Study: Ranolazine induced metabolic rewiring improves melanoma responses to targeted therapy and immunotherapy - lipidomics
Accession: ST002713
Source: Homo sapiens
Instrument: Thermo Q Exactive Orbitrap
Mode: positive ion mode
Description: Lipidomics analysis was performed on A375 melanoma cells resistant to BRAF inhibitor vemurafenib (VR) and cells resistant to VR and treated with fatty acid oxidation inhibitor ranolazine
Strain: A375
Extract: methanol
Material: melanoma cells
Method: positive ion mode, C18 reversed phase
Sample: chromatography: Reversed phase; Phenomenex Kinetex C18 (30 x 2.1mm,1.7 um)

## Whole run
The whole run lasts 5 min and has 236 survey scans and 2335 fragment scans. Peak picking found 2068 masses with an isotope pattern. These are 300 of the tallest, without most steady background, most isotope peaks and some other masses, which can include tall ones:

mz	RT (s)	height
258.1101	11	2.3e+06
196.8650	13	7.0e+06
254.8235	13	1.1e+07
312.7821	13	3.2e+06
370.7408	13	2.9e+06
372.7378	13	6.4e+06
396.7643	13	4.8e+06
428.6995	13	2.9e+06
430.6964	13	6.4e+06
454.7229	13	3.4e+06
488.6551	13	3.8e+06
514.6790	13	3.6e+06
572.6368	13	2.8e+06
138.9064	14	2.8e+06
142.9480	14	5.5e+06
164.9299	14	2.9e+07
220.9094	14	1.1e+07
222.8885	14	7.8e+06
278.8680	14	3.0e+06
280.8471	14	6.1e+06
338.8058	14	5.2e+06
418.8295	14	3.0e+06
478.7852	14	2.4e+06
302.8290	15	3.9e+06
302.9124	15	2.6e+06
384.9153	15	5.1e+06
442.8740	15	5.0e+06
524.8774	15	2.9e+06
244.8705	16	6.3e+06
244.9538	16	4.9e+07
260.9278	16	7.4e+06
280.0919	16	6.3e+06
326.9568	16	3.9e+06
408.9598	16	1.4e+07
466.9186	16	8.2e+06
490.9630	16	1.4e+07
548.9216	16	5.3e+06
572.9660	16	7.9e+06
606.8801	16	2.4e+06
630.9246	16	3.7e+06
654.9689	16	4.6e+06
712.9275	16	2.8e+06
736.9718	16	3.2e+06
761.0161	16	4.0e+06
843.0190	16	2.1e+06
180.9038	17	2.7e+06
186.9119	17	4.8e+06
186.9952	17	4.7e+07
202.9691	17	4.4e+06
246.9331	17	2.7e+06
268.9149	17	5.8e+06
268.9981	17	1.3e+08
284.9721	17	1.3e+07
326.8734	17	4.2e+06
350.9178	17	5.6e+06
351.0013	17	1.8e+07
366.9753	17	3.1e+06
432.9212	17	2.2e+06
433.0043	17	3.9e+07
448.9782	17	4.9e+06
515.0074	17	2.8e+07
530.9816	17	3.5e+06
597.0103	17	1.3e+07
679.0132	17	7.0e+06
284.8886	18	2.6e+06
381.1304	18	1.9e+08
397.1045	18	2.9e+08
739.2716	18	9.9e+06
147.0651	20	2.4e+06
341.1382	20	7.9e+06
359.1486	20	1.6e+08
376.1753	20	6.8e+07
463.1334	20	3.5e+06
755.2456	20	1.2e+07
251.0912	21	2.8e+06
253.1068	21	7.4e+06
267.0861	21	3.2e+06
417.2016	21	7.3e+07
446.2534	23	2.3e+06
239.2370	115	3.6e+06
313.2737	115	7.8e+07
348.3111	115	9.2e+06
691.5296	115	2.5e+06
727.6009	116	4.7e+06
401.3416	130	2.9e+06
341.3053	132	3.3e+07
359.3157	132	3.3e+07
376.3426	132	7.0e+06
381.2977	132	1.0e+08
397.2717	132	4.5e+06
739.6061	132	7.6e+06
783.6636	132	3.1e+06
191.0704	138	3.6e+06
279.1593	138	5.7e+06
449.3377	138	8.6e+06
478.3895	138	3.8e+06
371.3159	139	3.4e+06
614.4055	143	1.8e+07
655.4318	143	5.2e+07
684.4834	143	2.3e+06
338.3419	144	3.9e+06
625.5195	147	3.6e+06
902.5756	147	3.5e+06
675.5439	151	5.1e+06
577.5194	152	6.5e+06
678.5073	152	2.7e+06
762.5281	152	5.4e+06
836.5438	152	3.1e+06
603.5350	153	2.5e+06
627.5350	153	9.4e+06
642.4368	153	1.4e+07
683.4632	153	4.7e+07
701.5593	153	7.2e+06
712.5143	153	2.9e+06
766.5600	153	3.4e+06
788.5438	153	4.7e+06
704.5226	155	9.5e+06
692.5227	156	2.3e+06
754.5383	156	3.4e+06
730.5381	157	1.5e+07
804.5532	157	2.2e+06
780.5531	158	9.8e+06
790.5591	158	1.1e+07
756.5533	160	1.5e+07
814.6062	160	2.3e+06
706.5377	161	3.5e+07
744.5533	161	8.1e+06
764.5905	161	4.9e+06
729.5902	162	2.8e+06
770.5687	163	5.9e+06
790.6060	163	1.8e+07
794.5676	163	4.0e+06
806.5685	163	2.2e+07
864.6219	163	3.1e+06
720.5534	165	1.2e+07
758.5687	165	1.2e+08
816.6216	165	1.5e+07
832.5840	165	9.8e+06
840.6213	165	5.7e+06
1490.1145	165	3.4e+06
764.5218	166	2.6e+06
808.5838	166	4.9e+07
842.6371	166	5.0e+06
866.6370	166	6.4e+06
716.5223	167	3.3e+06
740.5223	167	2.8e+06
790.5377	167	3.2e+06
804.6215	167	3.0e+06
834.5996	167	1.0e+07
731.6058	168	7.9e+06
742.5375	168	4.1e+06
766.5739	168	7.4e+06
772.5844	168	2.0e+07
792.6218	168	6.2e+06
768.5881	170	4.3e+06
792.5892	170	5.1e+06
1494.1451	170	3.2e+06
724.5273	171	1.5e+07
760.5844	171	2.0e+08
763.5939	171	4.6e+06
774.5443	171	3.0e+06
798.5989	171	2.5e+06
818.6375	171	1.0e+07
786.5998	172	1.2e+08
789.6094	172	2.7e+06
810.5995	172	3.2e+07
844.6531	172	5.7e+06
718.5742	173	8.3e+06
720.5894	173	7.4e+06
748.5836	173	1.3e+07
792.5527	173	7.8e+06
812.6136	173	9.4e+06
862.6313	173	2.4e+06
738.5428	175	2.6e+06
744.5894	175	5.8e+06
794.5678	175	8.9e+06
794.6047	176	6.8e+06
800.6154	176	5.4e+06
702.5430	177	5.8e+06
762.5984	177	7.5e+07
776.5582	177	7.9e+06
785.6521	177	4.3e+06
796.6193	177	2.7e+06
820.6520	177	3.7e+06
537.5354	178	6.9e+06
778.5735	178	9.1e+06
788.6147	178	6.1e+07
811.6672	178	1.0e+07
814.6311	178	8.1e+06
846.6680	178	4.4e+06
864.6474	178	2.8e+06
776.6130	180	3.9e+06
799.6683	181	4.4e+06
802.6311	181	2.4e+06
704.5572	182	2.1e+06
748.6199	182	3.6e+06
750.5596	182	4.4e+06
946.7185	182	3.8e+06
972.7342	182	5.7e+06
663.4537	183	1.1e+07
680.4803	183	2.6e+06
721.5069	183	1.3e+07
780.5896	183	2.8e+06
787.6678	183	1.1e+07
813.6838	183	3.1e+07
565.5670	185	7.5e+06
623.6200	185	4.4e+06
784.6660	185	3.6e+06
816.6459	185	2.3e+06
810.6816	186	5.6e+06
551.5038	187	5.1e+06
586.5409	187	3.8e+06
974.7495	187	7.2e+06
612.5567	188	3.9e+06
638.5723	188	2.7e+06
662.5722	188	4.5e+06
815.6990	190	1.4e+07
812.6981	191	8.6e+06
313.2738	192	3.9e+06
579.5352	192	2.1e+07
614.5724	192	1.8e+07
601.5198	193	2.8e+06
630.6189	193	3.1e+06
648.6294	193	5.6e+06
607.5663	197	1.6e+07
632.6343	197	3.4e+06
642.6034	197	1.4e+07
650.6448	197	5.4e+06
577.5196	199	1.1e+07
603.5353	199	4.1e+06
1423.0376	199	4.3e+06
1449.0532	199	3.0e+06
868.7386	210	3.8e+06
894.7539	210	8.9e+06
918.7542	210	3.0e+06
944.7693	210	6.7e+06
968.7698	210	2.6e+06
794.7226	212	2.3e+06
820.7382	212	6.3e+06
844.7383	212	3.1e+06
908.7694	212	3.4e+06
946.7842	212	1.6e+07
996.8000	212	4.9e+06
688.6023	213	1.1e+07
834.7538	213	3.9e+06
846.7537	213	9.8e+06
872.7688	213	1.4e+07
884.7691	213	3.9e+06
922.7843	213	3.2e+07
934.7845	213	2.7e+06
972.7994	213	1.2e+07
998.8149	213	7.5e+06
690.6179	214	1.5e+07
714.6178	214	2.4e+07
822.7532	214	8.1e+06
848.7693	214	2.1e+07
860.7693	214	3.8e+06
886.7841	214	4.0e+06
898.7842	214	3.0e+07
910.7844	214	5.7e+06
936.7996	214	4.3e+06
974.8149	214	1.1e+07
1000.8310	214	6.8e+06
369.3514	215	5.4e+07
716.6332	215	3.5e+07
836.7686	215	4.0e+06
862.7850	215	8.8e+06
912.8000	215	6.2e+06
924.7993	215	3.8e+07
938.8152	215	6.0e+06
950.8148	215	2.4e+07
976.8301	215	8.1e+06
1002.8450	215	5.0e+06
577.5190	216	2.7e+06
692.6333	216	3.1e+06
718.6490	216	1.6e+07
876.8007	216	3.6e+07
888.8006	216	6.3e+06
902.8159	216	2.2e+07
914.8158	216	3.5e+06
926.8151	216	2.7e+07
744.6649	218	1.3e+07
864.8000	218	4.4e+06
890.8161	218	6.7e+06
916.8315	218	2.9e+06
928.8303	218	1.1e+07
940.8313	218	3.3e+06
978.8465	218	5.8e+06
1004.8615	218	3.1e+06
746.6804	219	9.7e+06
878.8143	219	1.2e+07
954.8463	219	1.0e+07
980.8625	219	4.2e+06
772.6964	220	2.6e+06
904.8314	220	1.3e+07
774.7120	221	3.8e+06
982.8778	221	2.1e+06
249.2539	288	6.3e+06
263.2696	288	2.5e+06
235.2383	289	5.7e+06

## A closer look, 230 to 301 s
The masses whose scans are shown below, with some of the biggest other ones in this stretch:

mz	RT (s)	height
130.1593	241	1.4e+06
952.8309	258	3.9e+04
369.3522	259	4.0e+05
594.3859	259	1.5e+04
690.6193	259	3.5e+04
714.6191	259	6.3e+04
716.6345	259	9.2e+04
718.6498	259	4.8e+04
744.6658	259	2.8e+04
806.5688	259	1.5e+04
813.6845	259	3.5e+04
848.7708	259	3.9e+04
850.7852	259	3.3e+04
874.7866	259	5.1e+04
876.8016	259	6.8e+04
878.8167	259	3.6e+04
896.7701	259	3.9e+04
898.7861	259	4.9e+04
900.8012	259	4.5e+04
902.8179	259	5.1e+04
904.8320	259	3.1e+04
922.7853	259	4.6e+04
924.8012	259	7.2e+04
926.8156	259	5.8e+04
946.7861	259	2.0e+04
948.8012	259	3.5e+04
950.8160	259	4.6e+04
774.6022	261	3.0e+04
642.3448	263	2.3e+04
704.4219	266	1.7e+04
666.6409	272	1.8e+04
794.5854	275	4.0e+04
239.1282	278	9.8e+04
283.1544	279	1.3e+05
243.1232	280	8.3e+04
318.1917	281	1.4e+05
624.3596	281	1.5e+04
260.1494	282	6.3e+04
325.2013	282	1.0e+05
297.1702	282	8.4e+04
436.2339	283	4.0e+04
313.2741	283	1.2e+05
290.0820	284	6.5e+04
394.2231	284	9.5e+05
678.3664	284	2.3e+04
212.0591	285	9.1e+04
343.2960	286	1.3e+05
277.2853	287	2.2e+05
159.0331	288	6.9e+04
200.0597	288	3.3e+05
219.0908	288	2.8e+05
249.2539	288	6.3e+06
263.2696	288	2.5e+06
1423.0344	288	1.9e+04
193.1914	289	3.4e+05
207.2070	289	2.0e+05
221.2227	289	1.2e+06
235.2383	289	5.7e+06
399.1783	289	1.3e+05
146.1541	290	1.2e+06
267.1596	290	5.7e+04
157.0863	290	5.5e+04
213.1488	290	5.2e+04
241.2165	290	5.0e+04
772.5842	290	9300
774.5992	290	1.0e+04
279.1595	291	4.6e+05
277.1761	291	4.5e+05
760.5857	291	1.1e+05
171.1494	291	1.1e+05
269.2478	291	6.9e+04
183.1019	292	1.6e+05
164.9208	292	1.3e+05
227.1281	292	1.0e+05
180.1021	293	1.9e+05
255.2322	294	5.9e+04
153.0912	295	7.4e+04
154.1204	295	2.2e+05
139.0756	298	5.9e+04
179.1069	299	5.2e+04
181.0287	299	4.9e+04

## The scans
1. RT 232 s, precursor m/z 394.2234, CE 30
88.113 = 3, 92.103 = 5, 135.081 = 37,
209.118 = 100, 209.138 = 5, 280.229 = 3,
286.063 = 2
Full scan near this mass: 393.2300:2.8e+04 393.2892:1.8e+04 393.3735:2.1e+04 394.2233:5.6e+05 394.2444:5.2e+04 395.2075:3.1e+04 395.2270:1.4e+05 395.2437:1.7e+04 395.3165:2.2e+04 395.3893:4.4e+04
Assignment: Tentatively Bisphenol A bis(2,3-dihydroxypropyl) ether, CC(C)(c1ccc(OCC(O)CO)cc1)c1ccc(OCC(O)CO)cc1 (C21H28O6, [M+NH4]+). Class: Benzene and substituted derivatives.
Peak formulas, by exact mass:
  135.081 C9H11O+
  209.118 C12H17O3+
Candidates for C21H28O6 [M+NH4]+, with the chance of each:
  Bisphenol A bis(2,3-dihydroxypropyl) ether, CC(C)(c1ccc(OCC(O)CO)cc1)c1ccc(OCC(O)CO)cc1: 54%
  none of these: 46%

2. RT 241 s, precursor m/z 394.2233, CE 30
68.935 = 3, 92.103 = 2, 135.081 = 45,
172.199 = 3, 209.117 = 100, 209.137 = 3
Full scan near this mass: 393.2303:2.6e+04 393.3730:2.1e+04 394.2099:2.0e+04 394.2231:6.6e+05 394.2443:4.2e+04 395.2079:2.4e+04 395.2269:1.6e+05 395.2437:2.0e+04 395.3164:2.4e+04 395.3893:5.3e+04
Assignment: Tentatively Bisphenol A bis(2,3-dihydroxypropyl) ether, CC(C)(c1ccc(OCC(O)CO)cc1)c1ccc(OCC(O)CO)cc1 (C21H28O6, [M+NH4]+). Class: Benzene and substituted derivatives.
Peak formulas, by exact mass:
  135.081 C9H11O+
  209.117 C12H17O3+
Candidates for C21H28O6 [M+NH4]+, with the chance of each:
  Bisphenol A bis(2,3-dihydroxypropyl) ether, CC(C)(c1ccc(OCC(O)CO)cc1)c1ccc(OCC(O)CO)cc1: 54%
  none of these: 46%

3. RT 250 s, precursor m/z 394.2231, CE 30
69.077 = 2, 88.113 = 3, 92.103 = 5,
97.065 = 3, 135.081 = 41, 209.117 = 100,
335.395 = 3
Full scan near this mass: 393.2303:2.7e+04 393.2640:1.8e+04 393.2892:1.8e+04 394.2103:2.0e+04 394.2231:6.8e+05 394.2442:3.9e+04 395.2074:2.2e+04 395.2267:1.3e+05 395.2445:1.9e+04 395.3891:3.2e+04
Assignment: Tentatively Bisphenol A bis(2,3-dihydroxypropyl) ether, CC(C)(c1ccc(OCC(O)CO)cc1)c1ccc(OCC(O)CO)cc1 (C21H28O6, [M+NH4]+). Class: Benzene and substituted derivatives.
Peak formulas, by exact mass:
  135.081 C9H11O+
  209.117 C12H17O3+
Candidates for C21H28O6 [M+NH4]+, with the chance of each:
  Bisphenol A bis(2,3-dihydroxypropyl) ether, CC(C)(c1ccc(OCC(O)CO)cc1)c1ccc(OCC(O)CO)cc1: 54%
  none of these: 46%

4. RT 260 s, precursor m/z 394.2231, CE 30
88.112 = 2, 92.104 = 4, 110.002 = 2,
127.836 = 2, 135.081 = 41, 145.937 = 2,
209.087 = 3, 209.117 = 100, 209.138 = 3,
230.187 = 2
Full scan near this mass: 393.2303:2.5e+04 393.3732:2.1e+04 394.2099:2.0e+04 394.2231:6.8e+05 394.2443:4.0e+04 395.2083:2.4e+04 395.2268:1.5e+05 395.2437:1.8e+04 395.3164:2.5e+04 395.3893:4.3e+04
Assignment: Tentatively Bisphenol A bis(2,3-dihydroxypropyl) ether, CC(C)(c1ccc(OCC(O)CO)cc1)c1ccc(OCC(O)CO)cc1 (C21H28O6, [M+NH4]+). Class: Benzene and substituted derivatives.
Peak formulas, by exact mass:
  135.081 C9H11O+
  209.117 C12H17O3+
Candidates for C21H28O6 [M+NH4]+, with the chance of each:
  Bisphenol A bis(2,3-dihydroxypropyl) ether, CC(C)(c1ccc(OCC(O)CO)cc1)c1ccc(OCC(O)CO)cc1: 53%
  none of these: 47%

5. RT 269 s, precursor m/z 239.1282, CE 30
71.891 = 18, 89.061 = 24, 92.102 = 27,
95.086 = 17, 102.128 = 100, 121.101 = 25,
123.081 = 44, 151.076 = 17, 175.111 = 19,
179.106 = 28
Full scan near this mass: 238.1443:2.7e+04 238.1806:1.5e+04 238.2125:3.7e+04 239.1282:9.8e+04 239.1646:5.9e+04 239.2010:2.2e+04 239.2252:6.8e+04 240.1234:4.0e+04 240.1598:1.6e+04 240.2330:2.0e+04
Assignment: Ion formula C13H19O4+; adduct and structure open. Possibly formed in the source. The spectrum may be mixed.

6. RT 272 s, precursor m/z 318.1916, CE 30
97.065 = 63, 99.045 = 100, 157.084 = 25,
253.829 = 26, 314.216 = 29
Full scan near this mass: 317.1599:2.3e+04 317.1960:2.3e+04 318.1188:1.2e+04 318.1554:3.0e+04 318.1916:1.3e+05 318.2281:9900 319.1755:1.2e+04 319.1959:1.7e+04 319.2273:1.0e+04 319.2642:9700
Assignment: Tentative composition C15H28NO6+. This scan alone may not settle the call.
Peak formulas, by exact mass:
  97.065 C6H9O+
  99.045 C5H7O2+

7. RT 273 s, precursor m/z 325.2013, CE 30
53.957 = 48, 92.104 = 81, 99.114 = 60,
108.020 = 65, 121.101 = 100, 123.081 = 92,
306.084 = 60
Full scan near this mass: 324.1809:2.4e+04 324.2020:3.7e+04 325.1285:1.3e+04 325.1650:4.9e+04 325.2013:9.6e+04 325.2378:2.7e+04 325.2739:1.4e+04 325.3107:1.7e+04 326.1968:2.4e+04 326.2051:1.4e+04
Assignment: Tentative composition C18H29O5+. This scan alone may not settle the call. The spectrum may be mixed.

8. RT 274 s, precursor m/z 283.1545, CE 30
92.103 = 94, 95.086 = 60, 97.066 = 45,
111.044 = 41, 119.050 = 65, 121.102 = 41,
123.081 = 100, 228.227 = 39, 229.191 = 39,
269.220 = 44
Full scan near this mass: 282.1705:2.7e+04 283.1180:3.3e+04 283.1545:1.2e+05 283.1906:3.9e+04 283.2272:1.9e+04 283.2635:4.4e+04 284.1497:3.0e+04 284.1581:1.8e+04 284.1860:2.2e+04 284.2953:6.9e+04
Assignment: Tentative composition C15H23O5+. The spectrum may be mixed.
Peak formulas, by exact mass:
  95.086 C7H11+
  97.066 C6H9O+
  111.044 C6H7O2+
  119.050 C8H7O+
  121.102 C9H13+
  123.081 C8H11O+

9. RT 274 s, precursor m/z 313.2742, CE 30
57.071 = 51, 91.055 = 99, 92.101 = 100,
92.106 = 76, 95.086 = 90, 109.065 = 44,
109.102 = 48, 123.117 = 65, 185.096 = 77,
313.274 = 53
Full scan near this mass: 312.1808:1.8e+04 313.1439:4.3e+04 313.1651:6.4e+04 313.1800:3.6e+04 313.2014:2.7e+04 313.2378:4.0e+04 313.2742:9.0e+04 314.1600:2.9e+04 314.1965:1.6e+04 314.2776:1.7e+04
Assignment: Likely formula C19H36O3 ([M+H]+, ion C19H37O3+). This scan alone may not settle the call. The spectrum may be mixed.
Peak formulas, by exact mass:
  57.071 C4H9+
  91.055 C7H7+
  95.086 C7H11+
  109.065 C7H9O+
  109.102 C8H13+
  123.117 C9H15+
  313.274 C19H37O3+ (precursor)

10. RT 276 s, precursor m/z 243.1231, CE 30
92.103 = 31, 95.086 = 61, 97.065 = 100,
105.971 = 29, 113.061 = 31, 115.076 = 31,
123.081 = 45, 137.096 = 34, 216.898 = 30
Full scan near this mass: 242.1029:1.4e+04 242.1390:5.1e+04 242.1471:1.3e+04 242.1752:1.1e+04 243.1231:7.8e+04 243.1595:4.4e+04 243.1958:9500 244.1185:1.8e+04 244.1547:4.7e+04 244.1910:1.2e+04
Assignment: Tentative composition C12H19O5+. Another ion of the same compound would help confirm this. The spectrum may be mixed.
Peak formulas, by exact mass:
  95.086 C7H11+
  97.065 C6H9O+
  113.061 C6H9O2+
  115.076 C6H11O2+
  123.081 C8H11O+
  137.096 C9H13O+

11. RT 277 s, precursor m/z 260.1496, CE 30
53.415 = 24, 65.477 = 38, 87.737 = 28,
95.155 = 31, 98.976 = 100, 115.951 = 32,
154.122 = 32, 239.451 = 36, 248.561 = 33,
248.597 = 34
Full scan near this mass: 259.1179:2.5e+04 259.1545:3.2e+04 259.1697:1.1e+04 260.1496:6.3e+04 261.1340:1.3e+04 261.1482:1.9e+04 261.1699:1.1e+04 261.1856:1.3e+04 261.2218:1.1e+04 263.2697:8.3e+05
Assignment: Tentative composition C12H22NO5+. This scan alone may not settle the call. Much of the strong signal is not assigned to this ion.

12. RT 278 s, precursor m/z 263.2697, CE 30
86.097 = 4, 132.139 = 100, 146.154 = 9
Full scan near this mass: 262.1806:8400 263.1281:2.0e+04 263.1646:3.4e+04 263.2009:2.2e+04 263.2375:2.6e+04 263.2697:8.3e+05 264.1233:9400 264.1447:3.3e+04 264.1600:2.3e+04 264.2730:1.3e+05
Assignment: The ion at 132.139 would be the monomer if this is a proton-bound dimer. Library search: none. No formula scored well. Small ions: 146.154 C8H20NO+, 132.139 C7H18NO+.

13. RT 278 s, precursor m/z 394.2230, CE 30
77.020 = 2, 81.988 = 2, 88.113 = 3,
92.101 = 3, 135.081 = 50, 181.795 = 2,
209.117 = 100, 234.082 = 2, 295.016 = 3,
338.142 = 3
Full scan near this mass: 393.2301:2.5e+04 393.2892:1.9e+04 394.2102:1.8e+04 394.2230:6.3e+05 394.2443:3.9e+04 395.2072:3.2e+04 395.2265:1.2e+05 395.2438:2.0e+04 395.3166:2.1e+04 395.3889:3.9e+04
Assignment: Tentatively Bisphenol A bis(2,3-dihydroxypropyl) ether, CC(C)(c1ccc(OCC(O)CO)cc1)c1ccc(OCC(O)CO)cc1 (C21H28O6, [M+NH4]+). Class: Benzene and substituted derivatives.
Peak formulas, by exact mass:
  135.081 C9H11O+
  209.117 C12H17O3+
Candidates for C21H28O6 [M+NH4]+, with the chance of each:
  Bisphenol A bis(2,3-dihydroxypropyl) ether, CC(C)(c1ccc(OCC(O)CO)cc1)c1ccc(OCC(O)CO)cc1: 53%
  none of these: 47%

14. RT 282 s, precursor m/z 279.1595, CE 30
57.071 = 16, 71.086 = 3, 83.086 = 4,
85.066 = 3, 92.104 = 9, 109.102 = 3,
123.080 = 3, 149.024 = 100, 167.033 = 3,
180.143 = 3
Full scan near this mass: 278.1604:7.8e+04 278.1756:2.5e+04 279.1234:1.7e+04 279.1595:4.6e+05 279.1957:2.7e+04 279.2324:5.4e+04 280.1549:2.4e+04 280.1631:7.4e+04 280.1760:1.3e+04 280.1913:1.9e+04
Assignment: [M+H]+ of C16H22O4; a weak lead is Dibutyl phthalate, CCCCOC(=O)c1ccccc1C(=O)OCCCC or something close to it. Class: Benzene and substituted derivatives.
Peak formulas, by exact mass:
  57.071 C4H9+
  149.024 C8H5O3+

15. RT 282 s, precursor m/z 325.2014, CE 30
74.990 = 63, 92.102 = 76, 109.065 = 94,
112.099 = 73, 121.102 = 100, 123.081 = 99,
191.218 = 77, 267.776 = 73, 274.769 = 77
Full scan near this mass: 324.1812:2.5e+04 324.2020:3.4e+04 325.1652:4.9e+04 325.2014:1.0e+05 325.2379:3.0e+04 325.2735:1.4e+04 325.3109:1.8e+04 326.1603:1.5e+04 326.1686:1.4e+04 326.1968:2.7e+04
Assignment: Tentative composition C18H29O5+. This scan alone may not settle the call. Much of the strong signal is not assigned to this ion. The spectrum may be mixed.

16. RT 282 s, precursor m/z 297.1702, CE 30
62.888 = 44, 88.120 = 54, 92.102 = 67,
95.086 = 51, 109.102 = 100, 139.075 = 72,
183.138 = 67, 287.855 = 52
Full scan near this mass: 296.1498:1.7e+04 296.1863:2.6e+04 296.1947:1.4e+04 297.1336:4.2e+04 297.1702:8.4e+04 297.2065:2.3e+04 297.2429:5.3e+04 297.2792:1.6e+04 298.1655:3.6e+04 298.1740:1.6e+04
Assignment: Tentative composition C16H25O5+. Another ion of the same compound would help confirm this. The spectrum may be mixed.
Peak formulas, by exact mass:
  95.086 C7H11+
  109.102 C8H13+
  139.075 C8H11O2+
  183.138 C11H19O2+

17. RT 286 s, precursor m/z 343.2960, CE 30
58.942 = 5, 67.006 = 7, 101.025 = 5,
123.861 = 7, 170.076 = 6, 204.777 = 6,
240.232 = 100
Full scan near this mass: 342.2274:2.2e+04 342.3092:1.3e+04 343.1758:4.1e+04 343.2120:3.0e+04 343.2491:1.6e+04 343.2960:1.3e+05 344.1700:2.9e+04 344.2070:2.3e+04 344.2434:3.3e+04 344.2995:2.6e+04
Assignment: Tentative composition C19H39N2O3+.

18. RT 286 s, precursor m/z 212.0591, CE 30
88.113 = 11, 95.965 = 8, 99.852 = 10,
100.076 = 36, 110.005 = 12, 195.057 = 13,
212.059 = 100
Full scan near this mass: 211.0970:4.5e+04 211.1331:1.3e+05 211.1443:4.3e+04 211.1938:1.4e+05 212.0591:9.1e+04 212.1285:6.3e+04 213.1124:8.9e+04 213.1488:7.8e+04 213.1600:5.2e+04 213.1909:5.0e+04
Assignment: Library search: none. No formula scored well. Small ions: 100.076 C5H10NO+, 88.113 C5H14N+. The spectrum may be mixed.

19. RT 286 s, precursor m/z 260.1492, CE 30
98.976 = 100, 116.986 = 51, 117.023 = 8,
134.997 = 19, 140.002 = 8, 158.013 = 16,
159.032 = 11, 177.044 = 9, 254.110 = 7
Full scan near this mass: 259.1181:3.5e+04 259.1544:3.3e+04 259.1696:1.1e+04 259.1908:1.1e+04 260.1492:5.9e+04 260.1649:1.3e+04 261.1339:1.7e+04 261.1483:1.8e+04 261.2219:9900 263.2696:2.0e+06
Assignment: Tentative composition C12H22NO5+. This scan alone may not settle the call. Much of the strong signal is not assigned to this ion.

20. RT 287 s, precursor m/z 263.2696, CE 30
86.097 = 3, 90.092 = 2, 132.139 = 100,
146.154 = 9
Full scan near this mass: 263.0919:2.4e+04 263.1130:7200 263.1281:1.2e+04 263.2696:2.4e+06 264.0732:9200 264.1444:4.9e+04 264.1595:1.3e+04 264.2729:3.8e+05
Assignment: Tentative composition C14H35N2O2+. This scan alone may not settle the call.
Peak formulas, by exact mass:
  132.139 C7H18NO+
  146.154 C8H20NO+

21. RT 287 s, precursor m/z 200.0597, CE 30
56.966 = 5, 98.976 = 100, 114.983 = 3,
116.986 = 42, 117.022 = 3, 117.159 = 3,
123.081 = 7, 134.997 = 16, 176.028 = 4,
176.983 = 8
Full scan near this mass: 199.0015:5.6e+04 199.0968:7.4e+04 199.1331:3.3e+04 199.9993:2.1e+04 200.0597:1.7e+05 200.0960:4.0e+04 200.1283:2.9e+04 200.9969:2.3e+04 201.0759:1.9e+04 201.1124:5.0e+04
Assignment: Probably not a sample metabolite as such: calcium adduct ion, CaC7H14NO3+.

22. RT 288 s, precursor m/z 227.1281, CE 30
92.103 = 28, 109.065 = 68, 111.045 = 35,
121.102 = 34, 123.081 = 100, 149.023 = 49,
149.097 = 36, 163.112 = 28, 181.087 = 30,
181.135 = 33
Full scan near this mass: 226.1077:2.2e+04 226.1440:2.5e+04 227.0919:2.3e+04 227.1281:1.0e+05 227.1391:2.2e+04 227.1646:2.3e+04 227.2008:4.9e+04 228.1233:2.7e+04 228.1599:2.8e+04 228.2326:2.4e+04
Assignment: Tentative composition C12H19O4+. The spectrum may be mixed.
Peak formulas, by exact mass:
  109.065 C7H9O+
  111.045 C6H7O2+
  121.102 C9H13+
  123.081 C8H11O+
  149.097 C10H13O+ (loss of C2H6O3)
  163.112 C11H15O+ (loss of CH2O2 + H2O)
  181.087 C10H13O3+ (loss of C2H6O)
Candidates for C12H18O4 [M+H]+, with the chance of each:
  COC(=O)C1(CCC(C)=O)CCC(C)C1=O: 11%
  CC(=O)C1=C(O)CC(C)(O)C(C(C)=O)C1C: 6%
  5-[5-(3-oxobutyl)oxolan-2-yl]oxolan-2-one, CC(=O)CCC1CCC(C2CCC(=O)O2)O1: 3%
  none of these: 80%

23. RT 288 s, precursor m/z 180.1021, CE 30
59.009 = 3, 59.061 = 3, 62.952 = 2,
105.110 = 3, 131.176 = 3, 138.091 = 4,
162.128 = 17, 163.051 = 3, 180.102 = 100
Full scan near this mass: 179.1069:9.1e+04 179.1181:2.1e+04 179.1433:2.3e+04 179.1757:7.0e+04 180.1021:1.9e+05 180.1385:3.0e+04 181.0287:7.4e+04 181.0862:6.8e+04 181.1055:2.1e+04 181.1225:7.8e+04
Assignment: Ion formula C10H14NO2+; adduct and structure open.

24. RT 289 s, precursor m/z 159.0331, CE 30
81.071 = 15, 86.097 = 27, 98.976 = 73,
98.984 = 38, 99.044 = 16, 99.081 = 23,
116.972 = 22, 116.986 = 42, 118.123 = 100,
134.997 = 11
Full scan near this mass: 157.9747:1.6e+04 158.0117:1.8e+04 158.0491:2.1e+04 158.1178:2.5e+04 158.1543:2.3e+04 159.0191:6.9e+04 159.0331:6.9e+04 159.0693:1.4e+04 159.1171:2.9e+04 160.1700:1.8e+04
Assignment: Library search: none. No formula scored well. Losses from the precursor: C3H6 to 116.986. The spectrum may be mixed.

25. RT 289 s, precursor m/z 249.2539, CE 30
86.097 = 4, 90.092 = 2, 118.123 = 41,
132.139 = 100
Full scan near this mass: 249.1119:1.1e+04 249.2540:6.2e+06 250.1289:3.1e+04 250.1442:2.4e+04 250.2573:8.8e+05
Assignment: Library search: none. No formula scored well. Small ions: 132.139 C7H18NO+, 118.123 C6H16NO+.

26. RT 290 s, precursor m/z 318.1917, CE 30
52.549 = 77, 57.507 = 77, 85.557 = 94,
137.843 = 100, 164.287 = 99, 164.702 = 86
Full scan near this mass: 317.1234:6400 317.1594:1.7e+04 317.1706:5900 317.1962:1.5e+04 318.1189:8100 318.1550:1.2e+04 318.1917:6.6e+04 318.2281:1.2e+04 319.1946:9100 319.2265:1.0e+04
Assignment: Tentative composition C15H28NO6+. This scan alone may not settle the call. Much of the strong signal is not assigned to this ion.

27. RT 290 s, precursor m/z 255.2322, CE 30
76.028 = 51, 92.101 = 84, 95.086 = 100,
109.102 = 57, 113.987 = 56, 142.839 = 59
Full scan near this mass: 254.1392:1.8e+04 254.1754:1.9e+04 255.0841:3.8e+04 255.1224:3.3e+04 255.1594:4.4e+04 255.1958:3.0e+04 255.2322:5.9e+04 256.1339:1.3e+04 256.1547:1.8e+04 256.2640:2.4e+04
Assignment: Tentative composition C16H31O2+. Much of the strong signal is not assigned to this ion. The spectrum may be mixed.

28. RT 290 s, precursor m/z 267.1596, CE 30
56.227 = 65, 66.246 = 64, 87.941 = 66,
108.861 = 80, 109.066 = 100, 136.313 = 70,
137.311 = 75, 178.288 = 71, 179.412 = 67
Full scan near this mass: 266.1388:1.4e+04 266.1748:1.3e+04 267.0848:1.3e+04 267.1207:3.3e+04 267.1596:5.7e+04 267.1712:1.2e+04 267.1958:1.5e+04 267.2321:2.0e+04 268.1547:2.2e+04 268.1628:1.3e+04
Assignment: Tentative composition C15H23O4+. Much of the strong signal is not assigned to this ion. The spectrum may be mixed.

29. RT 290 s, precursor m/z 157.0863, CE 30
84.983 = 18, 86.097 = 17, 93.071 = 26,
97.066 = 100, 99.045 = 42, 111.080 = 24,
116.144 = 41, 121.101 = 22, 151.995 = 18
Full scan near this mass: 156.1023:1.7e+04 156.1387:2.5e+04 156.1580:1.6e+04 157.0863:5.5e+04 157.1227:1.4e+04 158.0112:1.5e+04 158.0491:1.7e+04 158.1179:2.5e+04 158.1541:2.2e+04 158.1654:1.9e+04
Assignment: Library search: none. No formula scored well. Losses from the precursor: C2H4O2 to 97.066. Small ions: 99.045 C5H7O2+, 97.066 C6H9O+, 93.071 C7H9+. The spectrum may be mixed.

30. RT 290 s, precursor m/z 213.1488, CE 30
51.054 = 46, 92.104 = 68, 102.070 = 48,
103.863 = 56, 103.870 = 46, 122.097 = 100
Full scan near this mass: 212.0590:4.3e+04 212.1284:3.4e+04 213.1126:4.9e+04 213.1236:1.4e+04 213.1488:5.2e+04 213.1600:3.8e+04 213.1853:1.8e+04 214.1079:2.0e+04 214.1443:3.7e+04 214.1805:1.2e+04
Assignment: Tentative composition C12H21O3+. This scan alone may not settle the call. Much of the strong signal is not assigned to this ion. The spectrum may be mixed.

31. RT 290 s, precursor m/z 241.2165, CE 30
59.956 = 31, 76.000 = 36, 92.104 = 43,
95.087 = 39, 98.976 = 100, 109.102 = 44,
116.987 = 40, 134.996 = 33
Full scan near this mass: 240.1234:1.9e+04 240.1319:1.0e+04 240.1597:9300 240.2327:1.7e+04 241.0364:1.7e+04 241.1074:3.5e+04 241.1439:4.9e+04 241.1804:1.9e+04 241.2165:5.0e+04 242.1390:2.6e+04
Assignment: Ion formula C15H29O2+; adduct and structure open. This scan alone may not settle the call. Much of the strong signal is not assigned to this ion. The spectrum may be mixed.

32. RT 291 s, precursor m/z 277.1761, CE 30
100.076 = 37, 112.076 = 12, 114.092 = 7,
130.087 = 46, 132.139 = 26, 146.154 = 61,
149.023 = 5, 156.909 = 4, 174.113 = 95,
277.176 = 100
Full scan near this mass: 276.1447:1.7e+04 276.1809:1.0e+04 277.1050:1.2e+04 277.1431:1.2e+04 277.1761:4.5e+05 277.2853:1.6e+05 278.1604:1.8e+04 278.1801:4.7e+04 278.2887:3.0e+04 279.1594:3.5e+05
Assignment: Likely formula C12H24N2O5 ([M+H]+, ion C12H25N2O5+).
Peak formulas, by exact mass:
  100.076 C5H10NO+
  112.076 C6H10NO+
  114.092 C6H12NO+
  130.087 C6H12NO2+
  132.139 C7H18NO+
  146.154 C8H20NO+
  149.023 C8H5O3+
  174.113 C8H16NO3+
  277.176 C12H25N2O5+ (precursor)

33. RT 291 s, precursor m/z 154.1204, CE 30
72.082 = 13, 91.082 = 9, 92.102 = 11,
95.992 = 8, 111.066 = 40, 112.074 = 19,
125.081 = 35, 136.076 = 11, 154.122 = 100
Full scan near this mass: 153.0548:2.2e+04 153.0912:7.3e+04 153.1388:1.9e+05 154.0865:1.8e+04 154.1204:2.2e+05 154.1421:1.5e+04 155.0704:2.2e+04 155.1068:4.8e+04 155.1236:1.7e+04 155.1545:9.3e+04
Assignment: Tentative composition C7H17NNaO+. This scan alone may not settle the call.
Peak formulas, by exact mass:
  72.082 C4H10N+ (loss of C3H7NaO)
  112.074 C4H11NNaO+ (loss of C3H6)
  154.122 C7H17NNaO+ (precursor)
Candidates for C7H17NO [M+Na]+, with the chance of each:
  N,N-diethylpropan-2-amine oxide, CC[N+]([O-])(CC)C(C)C: 18%
  N,N-diethylpropan-1-amine oxide, CCC[N+]([O-])(CC)CC (in silico): 5%
  none of these: 77%

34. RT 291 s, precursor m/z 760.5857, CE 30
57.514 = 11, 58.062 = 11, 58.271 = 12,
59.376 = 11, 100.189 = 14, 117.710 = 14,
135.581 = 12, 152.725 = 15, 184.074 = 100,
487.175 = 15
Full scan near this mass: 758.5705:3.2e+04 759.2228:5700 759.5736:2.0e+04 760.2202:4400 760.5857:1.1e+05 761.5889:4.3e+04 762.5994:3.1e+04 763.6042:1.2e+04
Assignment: Likely formula C42H82NO8P ([M+H]+, ion C42H83NO8P+). Much of the strong signal is not assigned to this ion.

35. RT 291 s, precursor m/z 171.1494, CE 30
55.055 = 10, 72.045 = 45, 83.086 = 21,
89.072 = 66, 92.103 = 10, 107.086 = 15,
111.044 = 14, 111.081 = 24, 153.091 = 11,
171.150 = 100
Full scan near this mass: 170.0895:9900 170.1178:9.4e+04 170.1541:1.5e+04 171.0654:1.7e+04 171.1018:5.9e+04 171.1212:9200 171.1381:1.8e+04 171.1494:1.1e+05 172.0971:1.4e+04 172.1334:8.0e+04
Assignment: Tentatively 3-Cyclohexyl-1,1-dimethylurea, CN(C)C(=O)NC1CCCCC1 (C9H18N2O, [M+H]+). The spectrum may be mixed.
Peak formulas, by exact mass:
  55.055 C4H7+
  72.045 C3H6NO+ (loss of C6H13N)
  83.086 C6H11+ (loss of C3H8N2O)
  89.072 C3H9N2O+ (loss of C6H10)
  107.086 C8H11+
  111.081 C7H11O+ (loss of C2H8N2)
  171.150 C9H19N2O+ (precursor)
Candidates for C9H18N2O [M+H]+, with the chance of each:
  3-Cyclohexyl-1,1-dimethylurea, CN(C)C(=O)NC1CCCCC1: 63%
  none of these: 37%

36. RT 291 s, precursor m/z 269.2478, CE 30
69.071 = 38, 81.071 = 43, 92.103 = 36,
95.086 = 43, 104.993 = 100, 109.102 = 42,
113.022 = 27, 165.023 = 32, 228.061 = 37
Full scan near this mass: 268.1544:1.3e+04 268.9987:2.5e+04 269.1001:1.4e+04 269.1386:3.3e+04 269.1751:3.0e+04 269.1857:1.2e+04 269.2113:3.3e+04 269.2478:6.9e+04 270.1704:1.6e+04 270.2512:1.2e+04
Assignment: Tentative composition C17H33O2+. Much of the strong signal is not assigned to this ion. The spectrum may be mixed.

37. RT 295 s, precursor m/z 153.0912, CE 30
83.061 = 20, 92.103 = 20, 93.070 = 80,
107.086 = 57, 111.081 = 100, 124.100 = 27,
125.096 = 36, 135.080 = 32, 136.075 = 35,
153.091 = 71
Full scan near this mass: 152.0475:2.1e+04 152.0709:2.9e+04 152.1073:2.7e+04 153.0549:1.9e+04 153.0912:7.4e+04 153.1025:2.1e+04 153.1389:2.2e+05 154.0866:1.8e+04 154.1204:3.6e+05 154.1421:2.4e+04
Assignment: Ion formula C9H13O2+; adduct and structure open.
Peak formulas, by exact mass:
  93.070 C7H9+ (loss of C2H4O2)
  107.086 C8H11+ (loss of CH2O2)
  111.081 C7H11O+ (loss of C2H2O)
  125.096 C8H13O+ (loss of CO)
  135.080 C9H11O+ (loss of H2O)
  153.091 C9H13O2+ (precursor)

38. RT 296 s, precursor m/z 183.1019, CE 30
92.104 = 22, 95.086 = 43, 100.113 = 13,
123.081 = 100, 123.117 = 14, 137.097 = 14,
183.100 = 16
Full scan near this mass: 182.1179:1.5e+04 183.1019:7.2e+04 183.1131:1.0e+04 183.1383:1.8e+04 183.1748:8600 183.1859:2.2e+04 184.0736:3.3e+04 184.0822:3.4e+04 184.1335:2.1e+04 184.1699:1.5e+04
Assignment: Ion formula C10H15O3+; adduct and structure open.
Peak formulas, by exact mass:
  95.086 C7H11+ (loss of C3H4O3)
  123.081 C8H11O+ (loss of C2H4O2)
  137.097 C9H13O+ (loss of CH2O2)

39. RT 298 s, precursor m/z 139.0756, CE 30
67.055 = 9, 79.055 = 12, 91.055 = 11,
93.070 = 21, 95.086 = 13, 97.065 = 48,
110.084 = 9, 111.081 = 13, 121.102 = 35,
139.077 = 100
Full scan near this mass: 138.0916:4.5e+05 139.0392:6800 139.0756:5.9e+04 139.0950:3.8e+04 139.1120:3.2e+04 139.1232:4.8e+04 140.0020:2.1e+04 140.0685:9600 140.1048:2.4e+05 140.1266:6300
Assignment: Ion formula C8H11O2+; adduct and structure open.
Peak formulas, by exact mass:
  67.055 C5H7+ (loss of C3H4O2)
  79.055 C6H7+ (loss of C2H4O2)
  91.055 C7H7+ (loss of CH4O2)
  93.070 C7H9+ (loss of CH2O2)
  95.086 C7H11+ (loss of CO2)
  97.065 C6H9O+ (loss of C2H2O)
  111.081 C7H11O+ (loss of CO)
  139.077 C8H11O2+ (precursor)
Candidates for C8H10O2 [M+H]+, with the chance of each:
  2-Acetyl-3,5-dimethylfuran, CC(=O)c1oc(C)cc1C: 5%
  3-Acetyl-2,5-dimethylfuran, CC(=O)c1cc(C)oc1C: 5%
  1-(4,5-dimethylfuran-2-yl)ethanone, CC(=O)c1cc(C)c(C)o1: 4%
  [(E)-hex-2-en-4-ynyl] acetate, CC#CC=CCOC(C)=O: 3%
  none of these: 83%

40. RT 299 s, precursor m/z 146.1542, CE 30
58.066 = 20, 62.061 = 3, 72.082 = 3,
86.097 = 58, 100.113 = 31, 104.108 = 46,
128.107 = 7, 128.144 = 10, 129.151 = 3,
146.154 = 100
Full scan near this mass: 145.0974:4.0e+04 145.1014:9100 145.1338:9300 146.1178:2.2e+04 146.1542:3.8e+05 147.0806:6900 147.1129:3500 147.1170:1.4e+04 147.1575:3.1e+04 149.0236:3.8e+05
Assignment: Likely formula C8H19NO ([M+H]+, ion C8H20NO+). Class: Organonitrogen compounds.
Peak formulas, by exact mass:
  58.066 C3H8N+ (loss of C5H12O)
  62.061 C2H8NO+ (loss of C6H12)
  72.082 C4H10N+ (loss of C4H10O)
  86.097 C5H12N+ (loss of C3H8O)
  100.113 C6H14N+ (loss of C2H6O)
  104.108 C5H14NO+ (loss of C3H6)
  128.144 C8H18N+ (loss of H2O)
  146.154 C8H20NO+ (precursor)
Candidates for C8H19NO [M+H]+, with the chance of each:
  N-ethyl-N-propylpropan-1-amine oxide, CCC[N+]([O-])(CC)CCC: 31%
  CCCC[N+](C)([O-])CCC (in silico): 6%
  none of these: 63%

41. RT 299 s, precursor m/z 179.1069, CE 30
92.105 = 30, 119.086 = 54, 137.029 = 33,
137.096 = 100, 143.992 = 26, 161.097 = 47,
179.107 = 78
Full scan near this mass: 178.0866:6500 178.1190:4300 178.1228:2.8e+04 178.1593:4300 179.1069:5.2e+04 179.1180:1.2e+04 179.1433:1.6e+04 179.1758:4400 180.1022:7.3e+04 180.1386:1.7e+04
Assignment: Ion formula C11H15O2+; adduct and structure open.
Peak formulas, by exact mass:
  119.086 C9H11+ (loss of C2H4O2)
  137.096 C9H13O+ (loss of C2H2O)
  161.097 C11H13O+ (loss of H2O)
  179.107 C11H15O2+ (precursor)

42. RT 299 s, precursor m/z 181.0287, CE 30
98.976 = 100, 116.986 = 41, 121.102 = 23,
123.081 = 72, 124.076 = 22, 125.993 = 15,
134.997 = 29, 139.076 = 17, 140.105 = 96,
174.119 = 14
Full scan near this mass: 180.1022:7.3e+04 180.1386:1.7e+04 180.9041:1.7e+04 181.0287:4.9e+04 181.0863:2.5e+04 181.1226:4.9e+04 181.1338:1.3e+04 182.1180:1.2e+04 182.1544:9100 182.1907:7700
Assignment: Probably not a sample metabolite as such: calcium adduct ion, CaC6H9N2O2+. The spectrum may be mixed.

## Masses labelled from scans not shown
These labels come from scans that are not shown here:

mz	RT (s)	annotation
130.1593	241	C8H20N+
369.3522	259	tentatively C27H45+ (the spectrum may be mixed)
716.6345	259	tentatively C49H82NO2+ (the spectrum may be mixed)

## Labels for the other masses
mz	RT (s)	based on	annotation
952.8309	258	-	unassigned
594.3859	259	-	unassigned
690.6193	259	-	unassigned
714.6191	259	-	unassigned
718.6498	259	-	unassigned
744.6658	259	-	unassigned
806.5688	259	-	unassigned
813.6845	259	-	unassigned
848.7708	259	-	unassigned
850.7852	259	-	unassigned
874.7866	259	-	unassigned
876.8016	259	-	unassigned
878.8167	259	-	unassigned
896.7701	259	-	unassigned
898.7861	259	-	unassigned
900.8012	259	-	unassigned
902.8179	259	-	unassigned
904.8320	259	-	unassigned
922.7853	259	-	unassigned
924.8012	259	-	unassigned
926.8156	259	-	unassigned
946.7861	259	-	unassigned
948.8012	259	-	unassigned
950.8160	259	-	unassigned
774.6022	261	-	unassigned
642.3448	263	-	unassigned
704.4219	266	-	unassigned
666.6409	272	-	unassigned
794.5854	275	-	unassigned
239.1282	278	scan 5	probably C13H19O4+ (the spectrum may be mixed)
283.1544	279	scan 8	tentatively C15H23O5+ (the spectrum may be mixed)
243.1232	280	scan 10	tentatively C12H19O5+ (the spectrum may be mixed)
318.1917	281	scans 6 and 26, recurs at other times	tentatively C15H28NO6+ (perhaps background, or a peak's tail)
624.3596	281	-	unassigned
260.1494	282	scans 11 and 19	tentatively C12H22NO5+ (the spectrum may be mixed)
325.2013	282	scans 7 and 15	tentatively C18H29O5+ (the spectrum may be mixed)
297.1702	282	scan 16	tentatively C16H25O5+ (the spectrum may be mixed)
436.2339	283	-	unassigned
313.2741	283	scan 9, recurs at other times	probably C19H36O3 [M+H]+ (the spectrum may be mixed) (perhaps background, or a peak's tail)
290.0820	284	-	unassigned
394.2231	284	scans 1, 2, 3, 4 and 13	tentatively Bisphenol A bis(2,3-dihydroxypropyl) ether, C21H28O6 [M+NH4]+, usually a lab contaminant
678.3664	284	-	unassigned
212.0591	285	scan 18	unassigned
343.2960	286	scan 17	tentatively C19H39N2O3+
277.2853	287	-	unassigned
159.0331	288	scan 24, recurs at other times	unassigned (perhaps background, or a peak's tail)
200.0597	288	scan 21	probably a calcium adduct ion
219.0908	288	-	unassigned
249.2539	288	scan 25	unassigned
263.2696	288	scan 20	tentatively C14H35N2O2+
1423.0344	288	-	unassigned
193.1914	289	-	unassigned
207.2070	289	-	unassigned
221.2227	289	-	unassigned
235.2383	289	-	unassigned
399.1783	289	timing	probably [M+Na]+ of the molecule that gives 394.2231 (tentatively Bisphenol A bis(2,3-dihydroxypropyl) ether), usually a lab contaminant
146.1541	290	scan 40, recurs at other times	probably C8H19NO [M+H]+ (perhaps background, or a peak's tail)
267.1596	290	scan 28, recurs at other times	tentatively C15H23O4+ (the spectrum may be mixed) (perhaps background, or a peak's tail)
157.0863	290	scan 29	unassigned
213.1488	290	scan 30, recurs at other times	tentatively C12H21O3+ (the spectrum may be mixed) (perhaps background, or a peak's tail)
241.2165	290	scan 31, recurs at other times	probably C15H29O2+ (the spectrum may be mixed) (perhaps background, or a peak's tail)
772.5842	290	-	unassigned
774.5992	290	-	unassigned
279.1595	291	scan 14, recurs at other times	tentatively Dibutyl phthalate or an isomer, C16H22O4 [M+H]+, usually a lab contaminant (perhaps background, or a peak's tail)
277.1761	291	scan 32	probably C12H24N2O5 [M+H]+
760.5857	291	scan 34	probably C42H82NO8P [M+H]+ (the spectrum may be mixed)
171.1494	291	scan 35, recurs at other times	tentatively 3-Cyclohexyl-1,1-dimethylurea, C9H18N2O [M+H]+ (the spectrum may be mixed) (perhaps background, or a peak's tail)
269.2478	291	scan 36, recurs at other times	tentatively C17H33O2+ (the spectrum may be mixed) (perhaps background, or a peak's tail)
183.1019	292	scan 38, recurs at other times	C10H15O3+ (perhaps background, or a peak's tail)
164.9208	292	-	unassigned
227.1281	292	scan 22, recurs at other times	tentatively C12H19O4+ (the spectrum may be mixed) (perhaps background, or a peak's tail)
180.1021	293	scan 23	probably C10H14NO2+
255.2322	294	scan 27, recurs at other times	tentatively C16H31O2+ (the spectrum may be mixed) (perhaps background, or a peak's tail)
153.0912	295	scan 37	C9H13O2+
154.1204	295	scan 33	tentatively C7H17NNaO+
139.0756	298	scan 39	C8H11O2+
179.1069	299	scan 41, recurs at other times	C11H15O2+ (perhaps background, or a peak's tail)
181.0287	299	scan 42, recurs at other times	probably a calcium adduct ion (perhaps background, or a peak's tail)

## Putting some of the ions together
- At 284 s, 2 masses probably come from one molecule, tentatively Bisphenol A bis(2,3-dihydroxypropyl) ether (C21H28O6), usually a lab contaminant: 394.2231 [M+NH4]+ and 399.1783 [M+Na]+.